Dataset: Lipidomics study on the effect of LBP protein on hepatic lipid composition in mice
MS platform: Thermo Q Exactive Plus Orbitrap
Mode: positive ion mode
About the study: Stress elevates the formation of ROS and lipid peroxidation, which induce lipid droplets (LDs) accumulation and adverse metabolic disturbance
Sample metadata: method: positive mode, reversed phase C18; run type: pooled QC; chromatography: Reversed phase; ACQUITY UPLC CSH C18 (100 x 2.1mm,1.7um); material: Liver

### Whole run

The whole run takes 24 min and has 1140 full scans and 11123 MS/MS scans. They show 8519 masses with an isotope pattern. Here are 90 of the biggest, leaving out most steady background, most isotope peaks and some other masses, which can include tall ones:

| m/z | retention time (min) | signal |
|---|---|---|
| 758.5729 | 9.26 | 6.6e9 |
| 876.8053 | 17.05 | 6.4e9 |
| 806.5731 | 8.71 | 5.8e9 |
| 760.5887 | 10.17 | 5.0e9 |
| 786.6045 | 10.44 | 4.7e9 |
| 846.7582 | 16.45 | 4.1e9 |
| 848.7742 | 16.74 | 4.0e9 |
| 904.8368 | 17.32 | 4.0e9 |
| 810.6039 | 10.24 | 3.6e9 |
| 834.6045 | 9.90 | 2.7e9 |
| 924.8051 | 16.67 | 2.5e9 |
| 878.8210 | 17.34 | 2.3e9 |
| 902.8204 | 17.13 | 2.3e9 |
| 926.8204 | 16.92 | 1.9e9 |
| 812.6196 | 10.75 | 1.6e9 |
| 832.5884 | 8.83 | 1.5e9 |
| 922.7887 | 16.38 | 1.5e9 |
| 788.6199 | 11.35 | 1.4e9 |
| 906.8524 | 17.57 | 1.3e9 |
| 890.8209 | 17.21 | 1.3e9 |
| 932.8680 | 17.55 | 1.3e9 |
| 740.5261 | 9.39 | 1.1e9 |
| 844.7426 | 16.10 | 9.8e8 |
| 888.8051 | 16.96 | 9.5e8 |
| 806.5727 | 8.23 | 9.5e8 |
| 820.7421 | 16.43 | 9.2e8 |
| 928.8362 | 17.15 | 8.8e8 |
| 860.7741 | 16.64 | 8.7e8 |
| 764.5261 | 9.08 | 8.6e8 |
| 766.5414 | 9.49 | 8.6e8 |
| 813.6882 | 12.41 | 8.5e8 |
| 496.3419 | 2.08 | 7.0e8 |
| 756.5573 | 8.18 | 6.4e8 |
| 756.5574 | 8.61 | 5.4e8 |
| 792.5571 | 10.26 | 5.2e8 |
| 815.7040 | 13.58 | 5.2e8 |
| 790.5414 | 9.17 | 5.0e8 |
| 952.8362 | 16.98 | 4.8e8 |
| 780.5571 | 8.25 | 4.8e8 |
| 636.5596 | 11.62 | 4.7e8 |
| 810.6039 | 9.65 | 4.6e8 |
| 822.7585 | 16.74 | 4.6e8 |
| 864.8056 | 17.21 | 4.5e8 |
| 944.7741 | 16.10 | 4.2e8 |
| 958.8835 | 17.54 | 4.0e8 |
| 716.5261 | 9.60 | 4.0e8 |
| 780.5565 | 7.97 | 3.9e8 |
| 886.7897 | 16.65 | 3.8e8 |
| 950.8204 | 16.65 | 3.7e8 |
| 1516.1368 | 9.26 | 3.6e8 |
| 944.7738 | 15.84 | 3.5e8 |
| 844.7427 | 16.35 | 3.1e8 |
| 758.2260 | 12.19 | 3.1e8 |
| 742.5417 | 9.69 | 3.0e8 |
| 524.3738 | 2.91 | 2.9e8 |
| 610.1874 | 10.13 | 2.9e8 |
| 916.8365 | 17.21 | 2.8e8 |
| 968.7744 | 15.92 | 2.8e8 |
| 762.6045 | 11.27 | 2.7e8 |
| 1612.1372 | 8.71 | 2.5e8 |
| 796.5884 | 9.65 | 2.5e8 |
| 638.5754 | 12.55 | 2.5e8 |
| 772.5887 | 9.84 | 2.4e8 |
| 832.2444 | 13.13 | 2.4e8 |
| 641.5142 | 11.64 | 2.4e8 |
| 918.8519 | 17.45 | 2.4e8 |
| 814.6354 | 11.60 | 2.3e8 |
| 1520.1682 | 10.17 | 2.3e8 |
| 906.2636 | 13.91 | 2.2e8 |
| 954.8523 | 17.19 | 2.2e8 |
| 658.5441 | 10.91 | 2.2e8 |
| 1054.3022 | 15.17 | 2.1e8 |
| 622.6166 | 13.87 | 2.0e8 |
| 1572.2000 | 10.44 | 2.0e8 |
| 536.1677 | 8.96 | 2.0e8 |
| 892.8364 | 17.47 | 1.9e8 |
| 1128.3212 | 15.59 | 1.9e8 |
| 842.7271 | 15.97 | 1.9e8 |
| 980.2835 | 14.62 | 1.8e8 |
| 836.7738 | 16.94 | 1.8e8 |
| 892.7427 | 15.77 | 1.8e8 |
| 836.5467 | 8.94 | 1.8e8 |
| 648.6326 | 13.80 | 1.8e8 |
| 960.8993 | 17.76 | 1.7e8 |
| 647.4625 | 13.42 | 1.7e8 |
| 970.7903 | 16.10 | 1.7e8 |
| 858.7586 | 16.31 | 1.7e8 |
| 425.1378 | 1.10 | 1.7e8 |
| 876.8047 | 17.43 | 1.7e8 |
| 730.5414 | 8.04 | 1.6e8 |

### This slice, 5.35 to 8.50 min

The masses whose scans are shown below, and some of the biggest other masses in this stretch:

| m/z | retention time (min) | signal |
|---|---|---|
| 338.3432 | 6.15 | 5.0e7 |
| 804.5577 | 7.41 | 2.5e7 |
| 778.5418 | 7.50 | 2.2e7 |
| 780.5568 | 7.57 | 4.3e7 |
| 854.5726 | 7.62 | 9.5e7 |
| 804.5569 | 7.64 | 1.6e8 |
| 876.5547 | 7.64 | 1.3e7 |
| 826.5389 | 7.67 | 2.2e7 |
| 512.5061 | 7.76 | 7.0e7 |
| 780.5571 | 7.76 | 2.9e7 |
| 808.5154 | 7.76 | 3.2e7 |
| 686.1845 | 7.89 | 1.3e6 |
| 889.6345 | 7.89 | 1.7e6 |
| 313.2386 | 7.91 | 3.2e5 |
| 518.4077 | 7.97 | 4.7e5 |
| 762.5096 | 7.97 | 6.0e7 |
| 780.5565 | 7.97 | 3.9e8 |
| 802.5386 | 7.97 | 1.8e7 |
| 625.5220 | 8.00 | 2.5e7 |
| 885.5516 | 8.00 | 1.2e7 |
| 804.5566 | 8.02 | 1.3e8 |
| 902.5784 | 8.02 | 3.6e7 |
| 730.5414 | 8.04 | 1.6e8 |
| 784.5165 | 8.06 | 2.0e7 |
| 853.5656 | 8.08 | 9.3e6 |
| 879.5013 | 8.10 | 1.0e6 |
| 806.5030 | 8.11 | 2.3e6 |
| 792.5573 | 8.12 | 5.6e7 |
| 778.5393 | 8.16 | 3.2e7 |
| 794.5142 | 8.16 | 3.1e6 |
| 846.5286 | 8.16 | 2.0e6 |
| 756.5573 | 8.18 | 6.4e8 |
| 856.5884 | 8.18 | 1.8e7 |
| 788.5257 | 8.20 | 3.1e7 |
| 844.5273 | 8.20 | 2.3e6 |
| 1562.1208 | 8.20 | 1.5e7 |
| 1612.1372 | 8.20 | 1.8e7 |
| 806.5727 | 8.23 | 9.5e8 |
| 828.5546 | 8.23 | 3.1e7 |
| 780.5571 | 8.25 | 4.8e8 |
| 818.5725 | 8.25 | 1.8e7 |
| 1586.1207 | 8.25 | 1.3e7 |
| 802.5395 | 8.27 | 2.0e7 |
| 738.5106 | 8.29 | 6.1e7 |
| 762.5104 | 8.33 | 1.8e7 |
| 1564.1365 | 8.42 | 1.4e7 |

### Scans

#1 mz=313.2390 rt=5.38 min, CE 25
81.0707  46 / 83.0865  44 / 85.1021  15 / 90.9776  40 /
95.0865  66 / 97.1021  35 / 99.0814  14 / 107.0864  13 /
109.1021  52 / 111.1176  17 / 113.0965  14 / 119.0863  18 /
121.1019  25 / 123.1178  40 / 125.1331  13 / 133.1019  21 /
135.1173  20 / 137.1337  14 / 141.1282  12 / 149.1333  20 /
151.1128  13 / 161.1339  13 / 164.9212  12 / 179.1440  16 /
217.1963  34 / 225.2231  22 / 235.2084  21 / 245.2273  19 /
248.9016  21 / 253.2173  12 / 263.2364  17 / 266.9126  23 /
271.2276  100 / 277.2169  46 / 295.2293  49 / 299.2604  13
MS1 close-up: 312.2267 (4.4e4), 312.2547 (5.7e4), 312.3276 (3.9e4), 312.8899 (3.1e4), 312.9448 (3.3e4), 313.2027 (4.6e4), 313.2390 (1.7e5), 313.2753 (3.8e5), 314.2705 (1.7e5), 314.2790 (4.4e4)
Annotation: Ion formula C18H33O4+; adduct and structure open. (p = 0.98) The spectrum may be mixed.
Assigned peaks: 295.2293 C18H31O3+ loss of H2O | 235.2084 C16H27O+ loss of C2H6O3 | 225.2231 C15H29O+ loss of C3H4O3 | 217.1963 C16H25+ | 179.1440 C12H19O+ | 161.1339 C12H17+ | 151.1128 C10H15O+ | 149.1333 C11H17+ | 141.1282 C9H17O+ | 137.1337 C10H17+ | 135.1173 C10H15+ | 133.1019 C10H13+ | 125.1331 C9H17+ | 123.1178 C9H15+ | 121.1019 C9H13+ | 119.0863 C9H11+ | 113.0965 C7H13O+ | 111.1176 C8H15+ | 109.1021 C8H13+ | 107.0864 C8H11+ | 99.0814 C6H11O+ | 97.1021 C7H13+ | 95.0865 C7H11+ | 85.1021 C6H13+ | 83.0865 C6H11+ | 81.0707 C6H9+

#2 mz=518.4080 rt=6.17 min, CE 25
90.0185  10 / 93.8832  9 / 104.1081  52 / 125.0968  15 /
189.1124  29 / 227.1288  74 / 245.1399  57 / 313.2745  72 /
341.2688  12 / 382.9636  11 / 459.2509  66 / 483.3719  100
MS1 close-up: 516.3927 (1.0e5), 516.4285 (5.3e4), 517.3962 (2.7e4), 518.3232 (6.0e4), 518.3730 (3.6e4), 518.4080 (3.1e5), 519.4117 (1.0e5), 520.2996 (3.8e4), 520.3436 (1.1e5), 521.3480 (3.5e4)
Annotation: Ion formula C28H56NO7+; adduct and structure open. (p = 0.99). Likely class: Glycerolipids.
Assigned peaks: 483.3719 C28H51O6+ loss of H2O + NH3 | 245.1399 C12H21O5+ | 227.1288 C12H19O4+ | 125.0968 C8H13O+

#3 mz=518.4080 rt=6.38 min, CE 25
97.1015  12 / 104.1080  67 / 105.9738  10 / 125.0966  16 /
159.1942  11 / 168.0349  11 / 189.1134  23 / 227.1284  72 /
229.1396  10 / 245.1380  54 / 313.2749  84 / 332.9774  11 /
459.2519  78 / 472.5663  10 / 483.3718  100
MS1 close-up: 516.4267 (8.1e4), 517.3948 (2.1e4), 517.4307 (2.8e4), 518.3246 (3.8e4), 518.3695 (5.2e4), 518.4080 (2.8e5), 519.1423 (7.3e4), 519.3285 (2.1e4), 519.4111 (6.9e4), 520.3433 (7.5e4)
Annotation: Best ion formula, uncertain: C28H56NO7+. This spectrum alone may not be enough to confirm it.

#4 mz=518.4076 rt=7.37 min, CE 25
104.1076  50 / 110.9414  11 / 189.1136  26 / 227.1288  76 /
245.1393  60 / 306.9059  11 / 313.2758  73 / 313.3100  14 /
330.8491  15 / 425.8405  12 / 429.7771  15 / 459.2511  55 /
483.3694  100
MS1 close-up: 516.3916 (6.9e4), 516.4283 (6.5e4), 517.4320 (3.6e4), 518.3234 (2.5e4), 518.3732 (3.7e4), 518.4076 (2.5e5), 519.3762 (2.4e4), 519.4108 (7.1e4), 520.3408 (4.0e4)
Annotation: Best ion formula, uncertain: C28H56NO7+. This spectrum alone may not be enough to confirm it.

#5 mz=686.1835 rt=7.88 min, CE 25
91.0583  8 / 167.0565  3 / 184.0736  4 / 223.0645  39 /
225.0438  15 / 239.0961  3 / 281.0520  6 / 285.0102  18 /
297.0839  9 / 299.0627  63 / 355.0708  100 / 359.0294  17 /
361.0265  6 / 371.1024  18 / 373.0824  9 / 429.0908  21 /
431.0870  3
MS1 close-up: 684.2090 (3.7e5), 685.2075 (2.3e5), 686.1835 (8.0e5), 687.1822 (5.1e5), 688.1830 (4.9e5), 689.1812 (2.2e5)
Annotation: Likely siloxane background ion. (p = 0.95)

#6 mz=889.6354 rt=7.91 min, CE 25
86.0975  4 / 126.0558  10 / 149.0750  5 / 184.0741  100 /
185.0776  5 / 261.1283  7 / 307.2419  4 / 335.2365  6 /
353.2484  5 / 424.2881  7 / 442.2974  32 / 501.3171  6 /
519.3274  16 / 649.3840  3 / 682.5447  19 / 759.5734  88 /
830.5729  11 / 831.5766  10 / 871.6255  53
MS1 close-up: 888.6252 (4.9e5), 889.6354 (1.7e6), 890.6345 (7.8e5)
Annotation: Mass differences fit H2O to 871.6255. Low-mass fragments fit 126.0558 C6H8NO2+.

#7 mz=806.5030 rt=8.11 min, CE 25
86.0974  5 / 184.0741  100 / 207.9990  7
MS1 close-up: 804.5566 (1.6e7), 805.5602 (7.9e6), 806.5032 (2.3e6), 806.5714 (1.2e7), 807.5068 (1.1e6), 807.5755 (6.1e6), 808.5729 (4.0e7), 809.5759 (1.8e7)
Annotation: A weak lead: PS 38:7, C44H72NO10P, [M+H]+. (p = 0.62) The spectrum may be mixed.
Assigned peaks: 184.0741 C5H15NO4P+ | 86.0974 C5H12N+

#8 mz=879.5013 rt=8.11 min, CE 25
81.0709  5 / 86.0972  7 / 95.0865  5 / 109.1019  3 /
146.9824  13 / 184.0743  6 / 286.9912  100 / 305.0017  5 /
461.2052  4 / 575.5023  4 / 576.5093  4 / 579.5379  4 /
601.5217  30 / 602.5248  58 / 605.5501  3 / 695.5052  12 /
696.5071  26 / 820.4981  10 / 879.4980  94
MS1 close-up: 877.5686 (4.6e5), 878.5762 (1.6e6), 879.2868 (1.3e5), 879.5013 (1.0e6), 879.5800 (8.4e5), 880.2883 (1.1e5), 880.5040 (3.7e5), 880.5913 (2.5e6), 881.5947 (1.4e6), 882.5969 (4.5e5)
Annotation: Low-mass fragments fit 95.0865 C7H11+, 86.0972 C5H12N+.

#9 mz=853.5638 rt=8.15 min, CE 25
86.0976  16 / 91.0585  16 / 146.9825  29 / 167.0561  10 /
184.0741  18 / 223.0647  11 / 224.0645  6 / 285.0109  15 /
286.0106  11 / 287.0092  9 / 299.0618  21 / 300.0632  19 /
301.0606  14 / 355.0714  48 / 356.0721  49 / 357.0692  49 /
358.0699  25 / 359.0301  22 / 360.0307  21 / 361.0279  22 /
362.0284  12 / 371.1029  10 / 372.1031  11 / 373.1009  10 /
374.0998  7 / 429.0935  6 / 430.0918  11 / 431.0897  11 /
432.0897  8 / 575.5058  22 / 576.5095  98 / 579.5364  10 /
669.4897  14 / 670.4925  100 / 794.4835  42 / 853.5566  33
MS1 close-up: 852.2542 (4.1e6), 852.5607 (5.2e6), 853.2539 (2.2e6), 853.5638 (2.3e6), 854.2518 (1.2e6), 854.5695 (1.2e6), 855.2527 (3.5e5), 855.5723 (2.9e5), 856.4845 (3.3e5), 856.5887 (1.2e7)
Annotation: Best ion formula, uncertain: C43H83NO13P+. The selected precursor is its M+1 isotope peak.

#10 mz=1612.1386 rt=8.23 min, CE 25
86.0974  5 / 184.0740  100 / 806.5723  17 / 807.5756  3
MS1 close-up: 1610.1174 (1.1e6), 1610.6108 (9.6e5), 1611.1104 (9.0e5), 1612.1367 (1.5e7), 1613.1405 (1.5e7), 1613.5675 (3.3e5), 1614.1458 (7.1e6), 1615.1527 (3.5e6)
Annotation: Probably PC 38:6, C46H80NO8P, as [2M+H]+. This ion alone may not settle the call. (p = 0.88).
Assigned peaks: 184.0740 C5H15NO4P+ | 86.0974 C5H12N+

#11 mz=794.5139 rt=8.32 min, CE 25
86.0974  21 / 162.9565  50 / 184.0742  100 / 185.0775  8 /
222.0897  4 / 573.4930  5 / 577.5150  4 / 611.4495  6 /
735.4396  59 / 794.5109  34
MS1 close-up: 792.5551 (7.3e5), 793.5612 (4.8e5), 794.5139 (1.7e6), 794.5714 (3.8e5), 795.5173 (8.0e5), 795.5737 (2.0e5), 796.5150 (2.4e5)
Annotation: Probably PC 34:3, C42H78NO8P, as [M+K]+. This ion alone may not settle the call. (p = 0.88).
Assigned peaks: 794.5109 C42H78KNO8P+ precursor | 735.4396 C39H69KO8P+ loss of C3H9N | 573.4930 C37H65O4+ | 162.9565 C2H5KO4P+ | 86.0974 C5H12N+

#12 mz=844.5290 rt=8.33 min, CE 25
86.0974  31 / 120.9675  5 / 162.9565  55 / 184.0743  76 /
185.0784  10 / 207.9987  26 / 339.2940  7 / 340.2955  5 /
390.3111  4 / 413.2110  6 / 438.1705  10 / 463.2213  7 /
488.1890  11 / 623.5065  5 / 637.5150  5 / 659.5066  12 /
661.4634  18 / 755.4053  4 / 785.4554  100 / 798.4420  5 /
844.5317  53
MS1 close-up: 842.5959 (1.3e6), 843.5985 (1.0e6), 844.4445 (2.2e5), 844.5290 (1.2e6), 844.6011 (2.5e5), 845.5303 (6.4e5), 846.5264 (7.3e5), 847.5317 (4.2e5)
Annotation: Probably PC 38:6, C46H80NO8P, as [M+K]+. This ion alone may not settle the call. (p = 0.79).
Assigned peaks: 844.5317 C46H80KNO8P+ precursor | 785.4554 C43H71KO8P+ loss of C3H9N | 162.9565 C2H5KO4P+ | 86.0974 C5H12N+

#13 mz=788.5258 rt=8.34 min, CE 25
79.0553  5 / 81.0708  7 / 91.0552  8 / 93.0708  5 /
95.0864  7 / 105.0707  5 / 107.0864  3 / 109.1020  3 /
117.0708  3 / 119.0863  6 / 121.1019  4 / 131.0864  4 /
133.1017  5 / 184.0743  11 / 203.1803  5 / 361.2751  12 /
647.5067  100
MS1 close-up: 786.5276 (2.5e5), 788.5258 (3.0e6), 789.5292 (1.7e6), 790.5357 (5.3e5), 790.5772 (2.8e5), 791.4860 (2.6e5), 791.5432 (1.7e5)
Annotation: Ion formula C45H75NO8P+; adduct and structure open.

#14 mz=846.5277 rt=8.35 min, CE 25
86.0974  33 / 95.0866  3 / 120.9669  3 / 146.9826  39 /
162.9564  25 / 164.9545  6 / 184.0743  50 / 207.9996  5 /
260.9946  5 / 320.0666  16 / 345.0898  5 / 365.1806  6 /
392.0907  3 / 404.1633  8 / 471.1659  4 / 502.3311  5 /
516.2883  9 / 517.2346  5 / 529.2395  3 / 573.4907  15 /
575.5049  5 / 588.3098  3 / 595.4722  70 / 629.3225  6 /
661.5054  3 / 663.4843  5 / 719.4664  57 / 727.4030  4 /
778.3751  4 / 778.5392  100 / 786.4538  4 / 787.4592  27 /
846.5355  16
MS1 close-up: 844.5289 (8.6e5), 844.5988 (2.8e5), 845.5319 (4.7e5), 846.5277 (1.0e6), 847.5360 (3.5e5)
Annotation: Mass differences fit C3H9N to 787.4592. Low-mass fragments fit 86.0974 C5H12N+.

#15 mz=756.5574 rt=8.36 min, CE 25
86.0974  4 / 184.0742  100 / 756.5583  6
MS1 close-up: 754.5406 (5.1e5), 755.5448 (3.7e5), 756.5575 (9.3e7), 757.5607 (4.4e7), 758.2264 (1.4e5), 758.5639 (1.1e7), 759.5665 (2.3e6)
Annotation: Elutes with scan 11, and the two masses fit one molecule, C42H78NO8P, as [M+K]+ there and [M+H]+ here. The ion is then C42H79NO8P+.
Assigned peaks: 756.5583 C42H79NO8P+ precursor | 184.0742 C5H15NO4P+ | 86.0974 C5H12N+

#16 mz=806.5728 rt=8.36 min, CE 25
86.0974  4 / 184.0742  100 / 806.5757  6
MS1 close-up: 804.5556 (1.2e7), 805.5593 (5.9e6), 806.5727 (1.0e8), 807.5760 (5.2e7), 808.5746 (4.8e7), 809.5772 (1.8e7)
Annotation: Comes out with scan 10, and together they fit one molecule, C46H80NO8P, as [2M+H]+ there and [M+H]+ here. [M+H]+ of PC 38:6, C46H80NO8P. (p = 0.97).
Assigned peaks: 806.5757 C46H81NO8P+ precursor | 184.0742 C5H15NO4P+ | 86.0974 C5H12N+

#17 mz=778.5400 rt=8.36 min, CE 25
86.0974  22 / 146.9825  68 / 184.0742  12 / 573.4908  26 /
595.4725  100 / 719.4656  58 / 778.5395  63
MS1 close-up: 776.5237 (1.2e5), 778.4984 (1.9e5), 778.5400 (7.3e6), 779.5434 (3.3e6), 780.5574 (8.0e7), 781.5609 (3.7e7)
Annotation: Elutes with scan 11, and together they fit one molecule, C42H78NO8P, as [M+K]+ there and [M+Na]+ here. The ion is then C42H78NNaO8P+.
Assigned peaks: 778.5395 C42H78NNaO8P+ precursor | 719.4656 C39H69NaO8P+ loss of C3H9N | 146.9825 C2H5NaO4P+ | 86.0974 C5H12N+

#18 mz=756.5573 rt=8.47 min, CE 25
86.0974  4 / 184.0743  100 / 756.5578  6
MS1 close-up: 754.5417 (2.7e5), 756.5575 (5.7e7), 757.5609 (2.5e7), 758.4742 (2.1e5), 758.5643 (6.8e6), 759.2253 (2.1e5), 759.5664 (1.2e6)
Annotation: Appears at about the same time as scan 11, and the two masses fit one molecule, C42H78NO8P, as [M+K]+ there and [M+H]+ here. That would make the ion C42H79NO8P+.
Assigned peaks: 756.5578 C42H79NO8P+ precursor | 184.0743 C5H15NO4P+

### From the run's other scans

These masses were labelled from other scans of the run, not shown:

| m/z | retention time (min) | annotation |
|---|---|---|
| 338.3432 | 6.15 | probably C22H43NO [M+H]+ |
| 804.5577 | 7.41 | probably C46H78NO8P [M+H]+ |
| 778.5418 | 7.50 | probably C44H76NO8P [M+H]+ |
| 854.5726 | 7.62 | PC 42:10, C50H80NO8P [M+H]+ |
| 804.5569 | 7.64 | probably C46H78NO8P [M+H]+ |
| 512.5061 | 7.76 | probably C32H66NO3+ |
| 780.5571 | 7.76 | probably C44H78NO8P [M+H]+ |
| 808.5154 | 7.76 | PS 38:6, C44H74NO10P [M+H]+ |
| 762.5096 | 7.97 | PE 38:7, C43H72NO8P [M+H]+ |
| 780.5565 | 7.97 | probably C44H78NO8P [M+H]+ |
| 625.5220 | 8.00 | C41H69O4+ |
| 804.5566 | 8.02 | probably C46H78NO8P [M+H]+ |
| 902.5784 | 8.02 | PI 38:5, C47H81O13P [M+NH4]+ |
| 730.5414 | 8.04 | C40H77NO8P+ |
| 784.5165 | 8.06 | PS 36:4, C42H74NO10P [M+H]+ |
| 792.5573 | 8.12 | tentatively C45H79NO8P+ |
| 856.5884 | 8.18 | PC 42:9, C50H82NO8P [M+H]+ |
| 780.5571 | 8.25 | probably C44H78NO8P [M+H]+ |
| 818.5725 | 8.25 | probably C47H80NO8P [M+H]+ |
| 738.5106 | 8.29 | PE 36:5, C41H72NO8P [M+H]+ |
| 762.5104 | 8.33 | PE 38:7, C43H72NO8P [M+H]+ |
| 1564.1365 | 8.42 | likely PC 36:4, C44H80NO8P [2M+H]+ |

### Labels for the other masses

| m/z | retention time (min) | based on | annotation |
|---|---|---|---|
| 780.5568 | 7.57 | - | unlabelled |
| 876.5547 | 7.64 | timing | probably [M+Na]+ of the molecule that gives 854.5726 (PC 42:10) |
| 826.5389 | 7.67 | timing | probably [M+Na]+ of the molecule that gives 804.5569 (C46H78NO8P) |
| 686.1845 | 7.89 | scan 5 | probably a siloxane background ion |
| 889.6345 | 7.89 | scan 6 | unlabelled |
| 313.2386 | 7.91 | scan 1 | C18H33O4+ (the spectrum may be mixed) |
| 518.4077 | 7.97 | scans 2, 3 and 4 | C28H56NO7+ |
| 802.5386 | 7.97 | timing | probably [M+Na]+ of the molecule that gives 780.5565 (C44H78NO8P) |
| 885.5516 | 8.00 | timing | probably [M+H]+ of the molecule that gives 902.5784 (PI 38:5) |
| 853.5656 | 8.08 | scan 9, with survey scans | probably an isotope peak of 852.5622 |
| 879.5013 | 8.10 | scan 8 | unlabelled |
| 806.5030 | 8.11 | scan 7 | tentatively PS 38:7, C44H72NO10P [M+H]+ (the spectrum may be mixed) |
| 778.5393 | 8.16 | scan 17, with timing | probably [M+Na]+ of the molecule that gives 794.5142 (likely PC 34:3) |
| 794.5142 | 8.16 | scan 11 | likely PC 34:3, C42H78NO8P [M+K]+ |
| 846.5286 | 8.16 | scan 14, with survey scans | probably an isotope peak of 844.5273 |
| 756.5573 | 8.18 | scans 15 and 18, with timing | probably [M+H]+ of the molecule that gives 794.5142 (likely PC 34:3) |
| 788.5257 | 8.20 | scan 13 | probably C45H75NO8P+ |
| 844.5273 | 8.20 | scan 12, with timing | probably [M+K]+ of the molecule that gives 806.5727 (PC 38:6) |
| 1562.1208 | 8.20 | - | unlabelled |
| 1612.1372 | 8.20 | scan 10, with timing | probably [2M+H]+ of the molecule that gives 806.5727 (PC 38:6) |
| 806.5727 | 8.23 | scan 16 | PC 38:6, C46H80NO8P [M+H]+ |
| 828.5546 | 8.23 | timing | probably [M+Na]+ of the molecule that gives 806.5727 (PC 38:6) |
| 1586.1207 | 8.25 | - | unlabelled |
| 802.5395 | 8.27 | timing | probably [M+Na]+ of the molecule that gives 780.5571 (C44H78NO8P) |

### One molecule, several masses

- At 7.62 min, 2 masses probably come from one molecule, PC 42:10 (C50H80NO8P): 854.5726 [M+H]+ and 876.5547 [M+Na]+.
- At 7.64 min, 2 masses probably come from one molecule, C46H78NO8P: 804.5569 [M+H]+ and 826.5389 [M+Na]+.
- At 7.97 min, 2 masses probably come from one molecule, C44H78NO8P: 780.5565 [M+H]+ and 802.5386 [M+Na]+.
- At 8.02 min, 2 masses probably come from one molecule, PI 38:5 (C47H81O13P): 902.5784 [M+NH4]+ and 885.5516 [M+H]+.
- At 8.16 min, 3 masses probably come from one molecule, likely PC 34:3 (C42H78NO8P): 794.5142 [M+K]+, 756.5573 [M+H]+ and 778.5393 [M+Na]+.
- At 8.23 min, 4 masses probably come from one molecule, PC 38:6 (C46H80NO8P): 806.5727 [M+H]+, 828.5546 [M+Na]+, 844.5273 [M+K]+ and 1612.1372 [2M+H]+.
- At 8.25 min, 2 masses probably come from one molecule, C44H78NO8P: 780.5571 [M+H]+ and 802.5395 [M+Na]+.